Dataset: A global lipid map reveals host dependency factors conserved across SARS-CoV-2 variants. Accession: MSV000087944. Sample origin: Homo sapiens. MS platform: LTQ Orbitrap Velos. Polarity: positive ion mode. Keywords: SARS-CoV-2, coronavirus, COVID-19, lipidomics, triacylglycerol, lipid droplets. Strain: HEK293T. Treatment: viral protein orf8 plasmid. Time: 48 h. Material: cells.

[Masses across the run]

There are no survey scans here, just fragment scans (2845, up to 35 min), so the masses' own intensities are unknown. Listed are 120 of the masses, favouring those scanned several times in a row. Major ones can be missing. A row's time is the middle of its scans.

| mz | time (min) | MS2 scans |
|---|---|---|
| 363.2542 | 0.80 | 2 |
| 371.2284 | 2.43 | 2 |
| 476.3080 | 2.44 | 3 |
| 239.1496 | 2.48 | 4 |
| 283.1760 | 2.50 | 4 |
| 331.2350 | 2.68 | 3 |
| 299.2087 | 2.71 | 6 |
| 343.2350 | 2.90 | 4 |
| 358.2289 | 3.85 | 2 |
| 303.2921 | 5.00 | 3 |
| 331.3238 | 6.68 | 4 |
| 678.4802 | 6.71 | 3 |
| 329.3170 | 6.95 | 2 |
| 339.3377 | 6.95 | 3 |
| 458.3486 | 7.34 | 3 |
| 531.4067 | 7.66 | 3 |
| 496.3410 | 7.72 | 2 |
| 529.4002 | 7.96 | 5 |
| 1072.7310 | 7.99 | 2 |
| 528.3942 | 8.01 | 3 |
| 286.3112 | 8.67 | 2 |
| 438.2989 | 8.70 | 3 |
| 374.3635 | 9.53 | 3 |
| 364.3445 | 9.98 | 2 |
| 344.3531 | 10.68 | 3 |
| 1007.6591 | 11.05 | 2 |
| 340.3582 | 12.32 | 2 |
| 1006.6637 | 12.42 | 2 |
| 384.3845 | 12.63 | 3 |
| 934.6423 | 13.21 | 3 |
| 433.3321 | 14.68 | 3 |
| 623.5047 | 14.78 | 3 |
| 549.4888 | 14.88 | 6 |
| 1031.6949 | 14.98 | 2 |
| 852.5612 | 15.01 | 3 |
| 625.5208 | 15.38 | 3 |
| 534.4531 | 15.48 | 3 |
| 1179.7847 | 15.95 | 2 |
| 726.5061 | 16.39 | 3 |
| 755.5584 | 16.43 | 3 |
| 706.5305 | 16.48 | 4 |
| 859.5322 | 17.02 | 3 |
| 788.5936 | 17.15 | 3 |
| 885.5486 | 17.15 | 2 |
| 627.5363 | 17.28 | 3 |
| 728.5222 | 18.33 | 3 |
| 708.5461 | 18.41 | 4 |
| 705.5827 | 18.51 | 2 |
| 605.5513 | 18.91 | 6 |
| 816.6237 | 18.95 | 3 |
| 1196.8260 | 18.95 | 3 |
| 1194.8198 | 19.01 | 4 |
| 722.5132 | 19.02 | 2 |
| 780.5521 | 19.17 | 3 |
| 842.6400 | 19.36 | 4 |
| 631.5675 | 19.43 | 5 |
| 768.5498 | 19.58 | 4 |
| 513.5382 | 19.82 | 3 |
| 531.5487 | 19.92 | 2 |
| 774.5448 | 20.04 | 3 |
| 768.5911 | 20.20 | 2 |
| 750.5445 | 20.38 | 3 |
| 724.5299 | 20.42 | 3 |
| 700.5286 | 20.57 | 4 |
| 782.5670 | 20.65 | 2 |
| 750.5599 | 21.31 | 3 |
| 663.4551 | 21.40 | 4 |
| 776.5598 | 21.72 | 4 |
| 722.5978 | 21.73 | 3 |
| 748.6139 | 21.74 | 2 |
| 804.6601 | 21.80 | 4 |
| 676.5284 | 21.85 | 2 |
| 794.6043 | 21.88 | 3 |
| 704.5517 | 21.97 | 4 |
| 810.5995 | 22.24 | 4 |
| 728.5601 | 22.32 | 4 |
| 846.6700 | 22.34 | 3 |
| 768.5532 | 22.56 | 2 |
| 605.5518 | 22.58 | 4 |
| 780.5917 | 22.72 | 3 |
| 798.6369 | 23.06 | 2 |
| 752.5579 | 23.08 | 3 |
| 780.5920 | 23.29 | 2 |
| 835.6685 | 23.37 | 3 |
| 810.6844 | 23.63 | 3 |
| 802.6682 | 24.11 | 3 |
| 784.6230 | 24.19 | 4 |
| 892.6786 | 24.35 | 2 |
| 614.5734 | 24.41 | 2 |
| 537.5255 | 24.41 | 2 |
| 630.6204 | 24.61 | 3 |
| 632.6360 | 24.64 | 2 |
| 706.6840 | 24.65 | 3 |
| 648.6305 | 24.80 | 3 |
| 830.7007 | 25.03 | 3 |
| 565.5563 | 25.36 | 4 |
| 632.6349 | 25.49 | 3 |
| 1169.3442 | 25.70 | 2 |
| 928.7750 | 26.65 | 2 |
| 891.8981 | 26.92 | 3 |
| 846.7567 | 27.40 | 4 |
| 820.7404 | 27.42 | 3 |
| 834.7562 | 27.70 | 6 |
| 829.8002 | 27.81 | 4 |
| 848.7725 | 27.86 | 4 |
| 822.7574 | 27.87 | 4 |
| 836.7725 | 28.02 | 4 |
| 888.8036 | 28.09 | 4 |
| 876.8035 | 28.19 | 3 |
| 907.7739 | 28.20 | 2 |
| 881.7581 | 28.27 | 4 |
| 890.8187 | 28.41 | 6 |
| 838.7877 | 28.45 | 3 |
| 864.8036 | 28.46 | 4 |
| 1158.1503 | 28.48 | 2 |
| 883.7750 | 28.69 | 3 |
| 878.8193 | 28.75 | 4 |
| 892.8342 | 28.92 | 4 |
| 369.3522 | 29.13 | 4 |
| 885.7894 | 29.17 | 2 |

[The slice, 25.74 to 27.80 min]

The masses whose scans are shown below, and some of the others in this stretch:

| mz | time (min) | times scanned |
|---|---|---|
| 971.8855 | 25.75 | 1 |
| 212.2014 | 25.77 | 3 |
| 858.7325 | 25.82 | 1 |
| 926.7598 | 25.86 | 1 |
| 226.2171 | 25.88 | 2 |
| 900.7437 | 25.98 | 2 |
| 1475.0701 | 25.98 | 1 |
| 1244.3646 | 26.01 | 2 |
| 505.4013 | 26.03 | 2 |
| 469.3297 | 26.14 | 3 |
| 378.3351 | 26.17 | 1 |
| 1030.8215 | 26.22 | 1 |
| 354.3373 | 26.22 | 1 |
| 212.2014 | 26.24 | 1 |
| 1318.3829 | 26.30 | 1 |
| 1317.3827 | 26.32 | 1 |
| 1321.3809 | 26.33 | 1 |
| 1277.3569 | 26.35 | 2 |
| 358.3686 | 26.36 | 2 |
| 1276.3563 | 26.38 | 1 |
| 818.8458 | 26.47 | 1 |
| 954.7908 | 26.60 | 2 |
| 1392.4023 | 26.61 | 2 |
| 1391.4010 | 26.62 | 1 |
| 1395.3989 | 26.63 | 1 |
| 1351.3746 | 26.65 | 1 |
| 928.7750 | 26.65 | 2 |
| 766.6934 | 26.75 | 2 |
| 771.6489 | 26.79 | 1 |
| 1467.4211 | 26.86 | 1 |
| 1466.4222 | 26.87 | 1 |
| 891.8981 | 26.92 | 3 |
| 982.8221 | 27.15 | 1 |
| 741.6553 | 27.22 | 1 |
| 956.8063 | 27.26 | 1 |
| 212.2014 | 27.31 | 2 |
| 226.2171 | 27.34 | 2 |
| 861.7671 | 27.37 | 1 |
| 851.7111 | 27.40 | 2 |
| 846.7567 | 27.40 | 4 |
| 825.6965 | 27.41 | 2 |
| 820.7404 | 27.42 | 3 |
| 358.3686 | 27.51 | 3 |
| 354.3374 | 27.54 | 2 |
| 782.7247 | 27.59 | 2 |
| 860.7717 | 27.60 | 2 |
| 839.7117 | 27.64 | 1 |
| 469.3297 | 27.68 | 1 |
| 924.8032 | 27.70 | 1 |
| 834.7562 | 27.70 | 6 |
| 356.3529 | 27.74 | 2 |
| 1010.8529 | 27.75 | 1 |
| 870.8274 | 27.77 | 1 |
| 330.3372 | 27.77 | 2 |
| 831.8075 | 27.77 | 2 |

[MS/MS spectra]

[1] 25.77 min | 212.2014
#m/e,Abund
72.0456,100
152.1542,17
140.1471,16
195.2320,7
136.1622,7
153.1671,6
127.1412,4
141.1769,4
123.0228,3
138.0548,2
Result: Composition C13H26NO+; not identified further. A better scan would help confirm this.

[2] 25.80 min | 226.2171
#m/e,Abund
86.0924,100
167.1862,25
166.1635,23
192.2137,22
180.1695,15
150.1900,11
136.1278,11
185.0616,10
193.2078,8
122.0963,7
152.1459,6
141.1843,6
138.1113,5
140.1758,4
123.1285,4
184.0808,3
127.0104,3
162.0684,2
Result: Ion formula probably C14H28NO+. A better scan would help confirm this. Much of the strong signal is not assigned to this ion.

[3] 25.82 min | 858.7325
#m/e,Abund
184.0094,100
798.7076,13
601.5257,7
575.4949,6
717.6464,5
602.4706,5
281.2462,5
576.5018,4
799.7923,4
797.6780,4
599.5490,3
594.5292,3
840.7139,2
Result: Ion formula probably C50H101NO7P+. A better scan would help confirm this. Much of the strong signal is not assigned to this ion.

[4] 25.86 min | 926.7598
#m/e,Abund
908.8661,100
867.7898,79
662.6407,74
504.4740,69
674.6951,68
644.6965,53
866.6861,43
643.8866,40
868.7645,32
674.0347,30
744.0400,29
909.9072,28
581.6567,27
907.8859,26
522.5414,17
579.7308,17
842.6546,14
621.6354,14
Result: Ion formula probably C54H105NO8P+. Another ion of the same compound would help confirm this.

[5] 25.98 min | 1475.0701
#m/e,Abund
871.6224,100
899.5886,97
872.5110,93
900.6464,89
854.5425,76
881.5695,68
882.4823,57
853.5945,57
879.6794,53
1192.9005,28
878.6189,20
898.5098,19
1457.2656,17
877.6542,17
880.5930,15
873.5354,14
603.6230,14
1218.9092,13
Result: Ion formula probably C81H154NO17P2+. Much of the strong signal is not assigned to this ion.

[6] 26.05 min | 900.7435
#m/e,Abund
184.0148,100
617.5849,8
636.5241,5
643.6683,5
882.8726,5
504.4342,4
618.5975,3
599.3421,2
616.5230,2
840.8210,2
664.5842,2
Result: Ion formula probably C52H103NO8P+. A better scan would help confirm this.

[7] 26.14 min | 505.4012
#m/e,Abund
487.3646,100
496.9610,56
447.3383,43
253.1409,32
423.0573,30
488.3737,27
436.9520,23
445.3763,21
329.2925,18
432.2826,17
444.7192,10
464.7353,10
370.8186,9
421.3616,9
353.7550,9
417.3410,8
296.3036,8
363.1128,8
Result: Ion formula probably C30H53N2O4+.

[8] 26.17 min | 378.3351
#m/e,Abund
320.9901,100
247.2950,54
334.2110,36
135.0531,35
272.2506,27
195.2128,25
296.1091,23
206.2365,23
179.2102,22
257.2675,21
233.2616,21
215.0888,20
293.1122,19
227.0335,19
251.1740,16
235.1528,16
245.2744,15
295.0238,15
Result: Ion formula probably C22H45NNaO2+. Another ion of the same compound would help confirm this. Much of the strong signal is not assigned to this ion.

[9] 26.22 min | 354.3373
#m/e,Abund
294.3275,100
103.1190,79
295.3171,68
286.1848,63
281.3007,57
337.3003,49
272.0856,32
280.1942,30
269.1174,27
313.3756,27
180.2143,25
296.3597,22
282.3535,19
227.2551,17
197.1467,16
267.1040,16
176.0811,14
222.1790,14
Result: Ion formula probably C22H44NO2+. Much of the strong signal is not assigned to this ion.

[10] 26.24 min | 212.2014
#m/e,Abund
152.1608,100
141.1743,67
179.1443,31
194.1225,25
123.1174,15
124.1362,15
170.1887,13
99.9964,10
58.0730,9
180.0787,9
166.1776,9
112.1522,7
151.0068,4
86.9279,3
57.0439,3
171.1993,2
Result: Ion formula probably C13H26NO+. Much of the strong signal is not assigned to this ion.

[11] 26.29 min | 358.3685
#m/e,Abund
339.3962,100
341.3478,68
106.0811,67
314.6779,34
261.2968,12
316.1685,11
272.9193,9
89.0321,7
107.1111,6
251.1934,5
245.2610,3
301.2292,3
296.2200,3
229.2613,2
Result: Ion formula probably C22H48NO2+. Much of the strong signal is not assigned to this ion.

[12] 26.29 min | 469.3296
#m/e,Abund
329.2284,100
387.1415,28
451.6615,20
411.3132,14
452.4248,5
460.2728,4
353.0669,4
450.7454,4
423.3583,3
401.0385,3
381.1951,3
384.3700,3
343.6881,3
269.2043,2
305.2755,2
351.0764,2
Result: Ion formula probably C28H46NaO4+. A better scan would help confirm this.

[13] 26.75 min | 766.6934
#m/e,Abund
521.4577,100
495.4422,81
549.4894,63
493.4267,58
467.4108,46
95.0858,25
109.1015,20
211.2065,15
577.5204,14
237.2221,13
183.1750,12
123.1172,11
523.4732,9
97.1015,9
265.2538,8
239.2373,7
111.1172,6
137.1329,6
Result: [M+NH4]+ of TG 44:1, C47H88O6 (rule-based lipid annotation). Only the total of carbons and double bonds is known.
Fragment ions:
- 577.5204 = C37H69O4+
- 549.4894 = C35H65O4+
- 523.4732 = C33H63O4+
- 521.4577 = C33H61O4+
- 495.4422 = C31H59O4+
- 493.4267 = C31H57O4+
- 467.4108 = C29H55O4+
- 265.2538 = C18H33O+
- 239.2373 = C16H31O+
- 237.2221 = C16H29O+
- 211.2065 = C14H27O+
- 183.1750 = C12H23O+
- 137.1329 = C10H17+
- 123.1172 = C9H15+
- 111.1172 = C8H15+
- 109.1015 = C8H13+
- 97.1015 = C7H13+
- 95.0858 = C7H11+

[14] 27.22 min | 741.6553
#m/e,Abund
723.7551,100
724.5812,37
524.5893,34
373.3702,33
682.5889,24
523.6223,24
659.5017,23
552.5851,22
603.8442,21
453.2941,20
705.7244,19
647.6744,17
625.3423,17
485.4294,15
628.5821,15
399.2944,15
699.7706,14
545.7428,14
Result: Ion formula probably C44H89N2O4S+. Another ion of the same compound would help confirm this.

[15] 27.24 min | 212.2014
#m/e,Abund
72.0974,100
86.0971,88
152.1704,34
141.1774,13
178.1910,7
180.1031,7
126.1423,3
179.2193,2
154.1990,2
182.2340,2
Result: Ion formula probably C13H26NO+. A better scan would help confirm this. Much of the strong signal is not assigned to this ion.

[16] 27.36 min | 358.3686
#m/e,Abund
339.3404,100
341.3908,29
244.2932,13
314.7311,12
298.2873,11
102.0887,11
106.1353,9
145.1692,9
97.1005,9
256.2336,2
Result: Ion formula probably C22H48NO2+. Much of the strong signal is not assigned to this ion.

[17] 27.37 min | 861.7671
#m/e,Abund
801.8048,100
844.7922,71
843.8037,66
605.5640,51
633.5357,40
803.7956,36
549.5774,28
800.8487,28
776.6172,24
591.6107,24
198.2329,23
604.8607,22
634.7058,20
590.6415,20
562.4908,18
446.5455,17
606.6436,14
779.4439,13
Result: Ion formula probably C53H101N2O6+. Another ion of the same compound would help confirm this.

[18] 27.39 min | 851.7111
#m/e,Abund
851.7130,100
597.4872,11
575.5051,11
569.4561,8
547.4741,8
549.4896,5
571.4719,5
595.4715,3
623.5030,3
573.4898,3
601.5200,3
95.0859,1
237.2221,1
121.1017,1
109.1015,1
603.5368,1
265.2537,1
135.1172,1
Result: C53H96NaO6+; most likely C53H96O6 as [M+Na]+. No structure assigned. Estimated probability 0.97.
Fragment ions:
- 851.7130 = C53H96NaO6+ precursor
- 623.5030 = C39H68NaO4+
- 603.5368 = C39H71O4+
- 595.4715 = C37H64NaO4+
- 575.5051 = C37H67O4+
- 573.4898 = C37H65O4+
- 549.4896 = C35H65O4+
- 547.4741 = C35H63O4+
- 265.2537 = C18H33O+
- 237.2221 = C16H29O+
- 135.1172 = C10H15+
- 121.1017 = C9H13+
- 109.1015 = C8H13+
- 95.0859 = C7H11+

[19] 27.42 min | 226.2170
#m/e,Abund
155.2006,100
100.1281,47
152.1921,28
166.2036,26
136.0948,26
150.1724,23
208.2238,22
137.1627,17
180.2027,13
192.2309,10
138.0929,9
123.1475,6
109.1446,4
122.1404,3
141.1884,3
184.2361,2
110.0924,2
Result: Ion formula probably C14H28NO+. A better scan would help confirm this. Much of the strong signal is not assigned to this ion.

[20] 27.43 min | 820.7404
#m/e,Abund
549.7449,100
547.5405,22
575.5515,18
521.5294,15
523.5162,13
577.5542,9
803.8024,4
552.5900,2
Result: Ion formula probably C51H98NO6+. Much of the strong signal is not assigned to this ion.

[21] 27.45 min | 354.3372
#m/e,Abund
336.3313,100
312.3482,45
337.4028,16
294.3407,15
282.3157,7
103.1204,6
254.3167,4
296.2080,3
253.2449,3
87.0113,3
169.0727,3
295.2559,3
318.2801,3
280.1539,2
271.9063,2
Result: Ion formula probably C22H44NO2+.

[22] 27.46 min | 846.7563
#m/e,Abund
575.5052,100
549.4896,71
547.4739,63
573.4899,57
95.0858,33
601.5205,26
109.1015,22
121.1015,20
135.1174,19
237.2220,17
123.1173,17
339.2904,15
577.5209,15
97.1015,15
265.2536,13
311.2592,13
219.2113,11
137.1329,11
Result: Appears at about the same time as scan 18, and together they fit one molecule, C53H96O6, as [M+Na]+ there and [M+NH4]+ here. [M+NH4]+ of TG 50:3, C53H96O6 (rule-based lipid annotation). Sum composition; the individual chains are not resolved.
Fragment ions:
- 601.5205 = C39H69O4+
- 577.5209 = C37H69O4+
- 575.5052 = C37H67O4+
- 573.4899 = C37H65O4+
- 549.4896 = C35H65O4+
- 547.4739 = C35H63O4+
- 339.2904 = C21H39O3+
- 311.2592 = C19H35O3+
- 265.2536 = C18H33O+
- 237.2220 = C16H29O+
- 219.2113 = C16H27+
- 137.1329 = C10H17+
- 135.1174 = C10H15+
- 123.1173 = C9H15+
- 121.1015 = C9H13+
- 109.1015 = C8H13+
- 97.1015 = C7H13+
- 95.0858 = C7H11+

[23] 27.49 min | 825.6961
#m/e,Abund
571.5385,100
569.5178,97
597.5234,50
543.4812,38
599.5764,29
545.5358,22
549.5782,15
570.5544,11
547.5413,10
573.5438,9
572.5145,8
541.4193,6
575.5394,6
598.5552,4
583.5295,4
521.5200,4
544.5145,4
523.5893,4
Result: Composition C51H94NaO6+; not identified further. A better scan would help confirm this.

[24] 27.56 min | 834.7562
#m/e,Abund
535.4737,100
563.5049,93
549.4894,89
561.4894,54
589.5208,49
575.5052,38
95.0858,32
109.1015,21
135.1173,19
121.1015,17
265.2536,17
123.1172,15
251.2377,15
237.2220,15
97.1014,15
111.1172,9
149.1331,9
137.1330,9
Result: [M+NH4]+ of TG 49:2, C52H96O6 (rule-based lipid annotation). Only the total of carbons and double bonds is known.
Fragment ions:
- 589.5208 = C38H69O4+
- 575.5052 = C37H67O4+
- 563.5049 = C36H67O4+
- 561.4894 = C36H65O4+
- 549.4894 = C35H65O4+
- 535.4737 = C34H63O4+
- 265.2536 = C18H33O+
- 251.2377 = C17H31O+
- 237.2220 = C16H29O+
- 149.1331 = C11H17+
- 137.1330 = C10H17+
- 135.1173 = C10H15+
- 123.1172 = C9H15+
- 121.1015 = C9H13+
- 111.1172 = C8H15+
- 109.1015 = C8H13+
- 97.1014 = C7H13+
- 95.0858 = C7H11+

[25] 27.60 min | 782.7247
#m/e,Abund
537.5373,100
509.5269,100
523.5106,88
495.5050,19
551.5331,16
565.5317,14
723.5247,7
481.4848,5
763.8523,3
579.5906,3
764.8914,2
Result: Composition C48H96NO6+; not identified further. A better scan would help confirm this.

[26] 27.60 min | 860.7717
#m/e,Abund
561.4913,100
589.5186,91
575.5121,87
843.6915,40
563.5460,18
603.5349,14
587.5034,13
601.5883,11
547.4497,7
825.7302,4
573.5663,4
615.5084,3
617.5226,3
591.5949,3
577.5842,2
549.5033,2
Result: Composition C54H102NO6+; not identified further. Estimated probability 1.00. Class: Glycerolipids.
Fragment ions:
- 603.5349 = C39H71O4+
- 589.5186 = C38H69O4+
- 587.5034 = C38H67O4+

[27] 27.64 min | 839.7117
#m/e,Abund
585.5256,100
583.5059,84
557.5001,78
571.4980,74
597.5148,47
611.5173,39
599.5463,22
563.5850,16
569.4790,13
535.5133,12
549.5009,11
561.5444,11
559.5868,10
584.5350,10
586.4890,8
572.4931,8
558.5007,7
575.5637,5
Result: Comes out with scan 24, and the two masses fit one molecule, C52H96O6, as [M+NH4]+ there and [M+Na]+ here. So this ion is probably C52H96NaO6+.

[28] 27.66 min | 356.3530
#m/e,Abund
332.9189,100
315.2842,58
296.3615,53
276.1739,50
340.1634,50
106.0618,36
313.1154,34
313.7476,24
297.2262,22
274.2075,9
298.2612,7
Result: Ion formula probably C22H46NO2+. Much of the strong signal is not assigned to this ion.

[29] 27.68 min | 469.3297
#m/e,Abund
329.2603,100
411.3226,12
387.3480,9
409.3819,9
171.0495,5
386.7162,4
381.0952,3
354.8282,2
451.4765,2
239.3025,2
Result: Ion formula probably C28H46NaO4+. A better scan would help confirm this. Much of the strong signal is not assigned to this ion.

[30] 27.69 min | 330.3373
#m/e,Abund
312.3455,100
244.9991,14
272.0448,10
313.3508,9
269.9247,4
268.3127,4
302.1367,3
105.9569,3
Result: Composition C20H44NO2+; not identified further. Much of the strong signal is not assigned to this ion.

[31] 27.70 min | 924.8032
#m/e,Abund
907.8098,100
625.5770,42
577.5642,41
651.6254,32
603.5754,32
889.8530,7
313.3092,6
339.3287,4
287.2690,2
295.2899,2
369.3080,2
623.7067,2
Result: Composition C59H106NO6+; not identified further. A better scan would help confirm this.

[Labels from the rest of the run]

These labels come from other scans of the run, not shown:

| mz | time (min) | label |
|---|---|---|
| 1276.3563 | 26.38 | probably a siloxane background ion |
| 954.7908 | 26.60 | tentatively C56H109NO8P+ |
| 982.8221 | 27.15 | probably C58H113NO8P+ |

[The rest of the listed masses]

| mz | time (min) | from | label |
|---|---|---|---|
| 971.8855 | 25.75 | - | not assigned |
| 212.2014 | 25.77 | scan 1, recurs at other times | probably C13H26NO+ (perhaps background, or a peak's tail) |
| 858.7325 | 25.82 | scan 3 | tentatively C50H101NO7P+ (the spectrum may be mixed) |
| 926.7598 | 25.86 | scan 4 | tentatively C54H105NO8P+ |
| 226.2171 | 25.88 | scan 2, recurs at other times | tentatively C14H28NO+ (the spectrum may be mixed) (perhaps background, or a peak's tail) |
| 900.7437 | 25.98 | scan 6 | tentatively C52H103NO8P+ |
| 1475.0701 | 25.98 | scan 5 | tentatively C81H154NO17P2+ (the spectrum may be mixed) |
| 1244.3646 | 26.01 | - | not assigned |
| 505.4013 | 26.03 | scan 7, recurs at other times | tentatively C30H53N2O4+ (perhaps background, or a peak's tail) |
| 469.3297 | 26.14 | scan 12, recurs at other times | tentatively C28H46NaO4+ (perhaps background, or a peak's tail) |
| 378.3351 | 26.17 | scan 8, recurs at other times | tentatively C22H45NNaO2+ (the spectrum may be mixed) (perhaps background, or a peak's tail) |
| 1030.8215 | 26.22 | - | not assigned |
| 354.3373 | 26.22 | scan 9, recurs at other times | tentatively C22H44NO2+ (the spectrum may be mixed) (perhaps background, or a peak's tail) |
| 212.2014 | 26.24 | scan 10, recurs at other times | tentatively C13H26NO+ (the spectrum may be mixed) (perhaps background, or a peak's tail) |
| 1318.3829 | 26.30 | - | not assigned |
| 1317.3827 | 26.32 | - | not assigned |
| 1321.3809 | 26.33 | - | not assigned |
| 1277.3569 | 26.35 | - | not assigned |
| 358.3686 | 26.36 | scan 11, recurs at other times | tentatively C22H48NO2+ (the spectrum may be mixed) (perhaps background, or a peak's tail) |
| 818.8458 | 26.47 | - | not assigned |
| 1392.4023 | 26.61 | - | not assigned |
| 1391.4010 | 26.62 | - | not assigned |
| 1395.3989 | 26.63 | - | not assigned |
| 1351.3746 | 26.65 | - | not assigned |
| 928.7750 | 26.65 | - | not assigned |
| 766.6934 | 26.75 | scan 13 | TG 44:1, C47H88O6 [M+NH4]+ |
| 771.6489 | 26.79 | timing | probably [M+Na]+ of the molecule that gives 766.6934 (TG 44:1) |
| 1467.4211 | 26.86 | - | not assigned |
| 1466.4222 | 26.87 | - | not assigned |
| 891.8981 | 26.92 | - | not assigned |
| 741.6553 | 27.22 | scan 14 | tentatively C44H89N2O4S+ |
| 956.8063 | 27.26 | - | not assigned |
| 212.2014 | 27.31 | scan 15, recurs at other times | tentatively C13H26NO+ (the spectrum may be mixed) (perhaps background, or a peak's tail) |
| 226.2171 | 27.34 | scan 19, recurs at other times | tentatively C14H28NO+ (the spectrum may be mixed) (perhaps background, or a peak's tail) |
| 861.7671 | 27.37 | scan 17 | tentatively C53H101N2O6+ |
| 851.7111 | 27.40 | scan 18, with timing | probably [M+Na]+ of the molecule that gives 846.7567 (TG 50:3) |
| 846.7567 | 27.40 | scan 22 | TG 50:3, C53H96O6 [M+NH4]+ |
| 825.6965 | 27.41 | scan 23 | probably C51H94NaO6+ |
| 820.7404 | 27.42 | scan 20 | tentatively C51H98NO6+ (the spectrum may be mixed) |
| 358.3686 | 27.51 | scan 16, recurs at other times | tentatively C22H48NO2+ (the spectrum may be mixed) (perhaps background, or a peak's tail) |
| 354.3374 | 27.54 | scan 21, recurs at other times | tentatively C22H44NO2+ (perhaps background, or a peak's tail) |
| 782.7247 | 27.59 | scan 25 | probably C48H96NO6+ |
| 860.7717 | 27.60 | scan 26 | C54H102NO6+ |
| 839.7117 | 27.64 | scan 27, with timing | probably [M+Na]+ of the molecule that gives 834.7562 (TG 49:2) |
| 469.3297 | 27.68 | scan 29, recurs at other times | tentatively C28H46NaO4+ (the spectrum may be mixed) (perhaps background, or a peak's tail) |
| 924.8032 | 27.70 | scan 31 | probably C59H106NO6+ |
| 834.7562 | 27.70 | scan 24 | TG 49:2, C52H96O6 [M+NH4]+ |
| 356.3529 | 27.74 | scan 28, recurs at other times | tentatively C22H46NO2+ (the spectrum may be mixed) (perhaps background, or a peak's tail) |
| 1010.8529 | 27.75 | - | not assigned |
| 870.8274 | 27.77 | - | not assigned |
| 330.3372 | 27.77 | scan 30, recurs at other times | probably C20H44NO2+ (the spectrum may be mixed) (perhaps background, or a peak's tail) |
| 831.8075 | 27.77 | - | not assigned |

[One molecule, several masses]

- At 26.75 min, 2 masses probably come from one molecule, TG 44:1 (C47H88O6): 766.6934 [M+NH4]+ and 771.6489 [M+Na]+.
- At 27.40 min, 2 masses probably come from one molecule, TG 50:3 (C53H96O6): 846.7567 [M+NH4]+ and 851.7111 [M+Na]+.
- At 27.70 min, 2 masses probably come from one molecule, TG 49:2 (C52H96O6): 834.7562 [M+NH4]+ and 839.7117 [M+Na]+.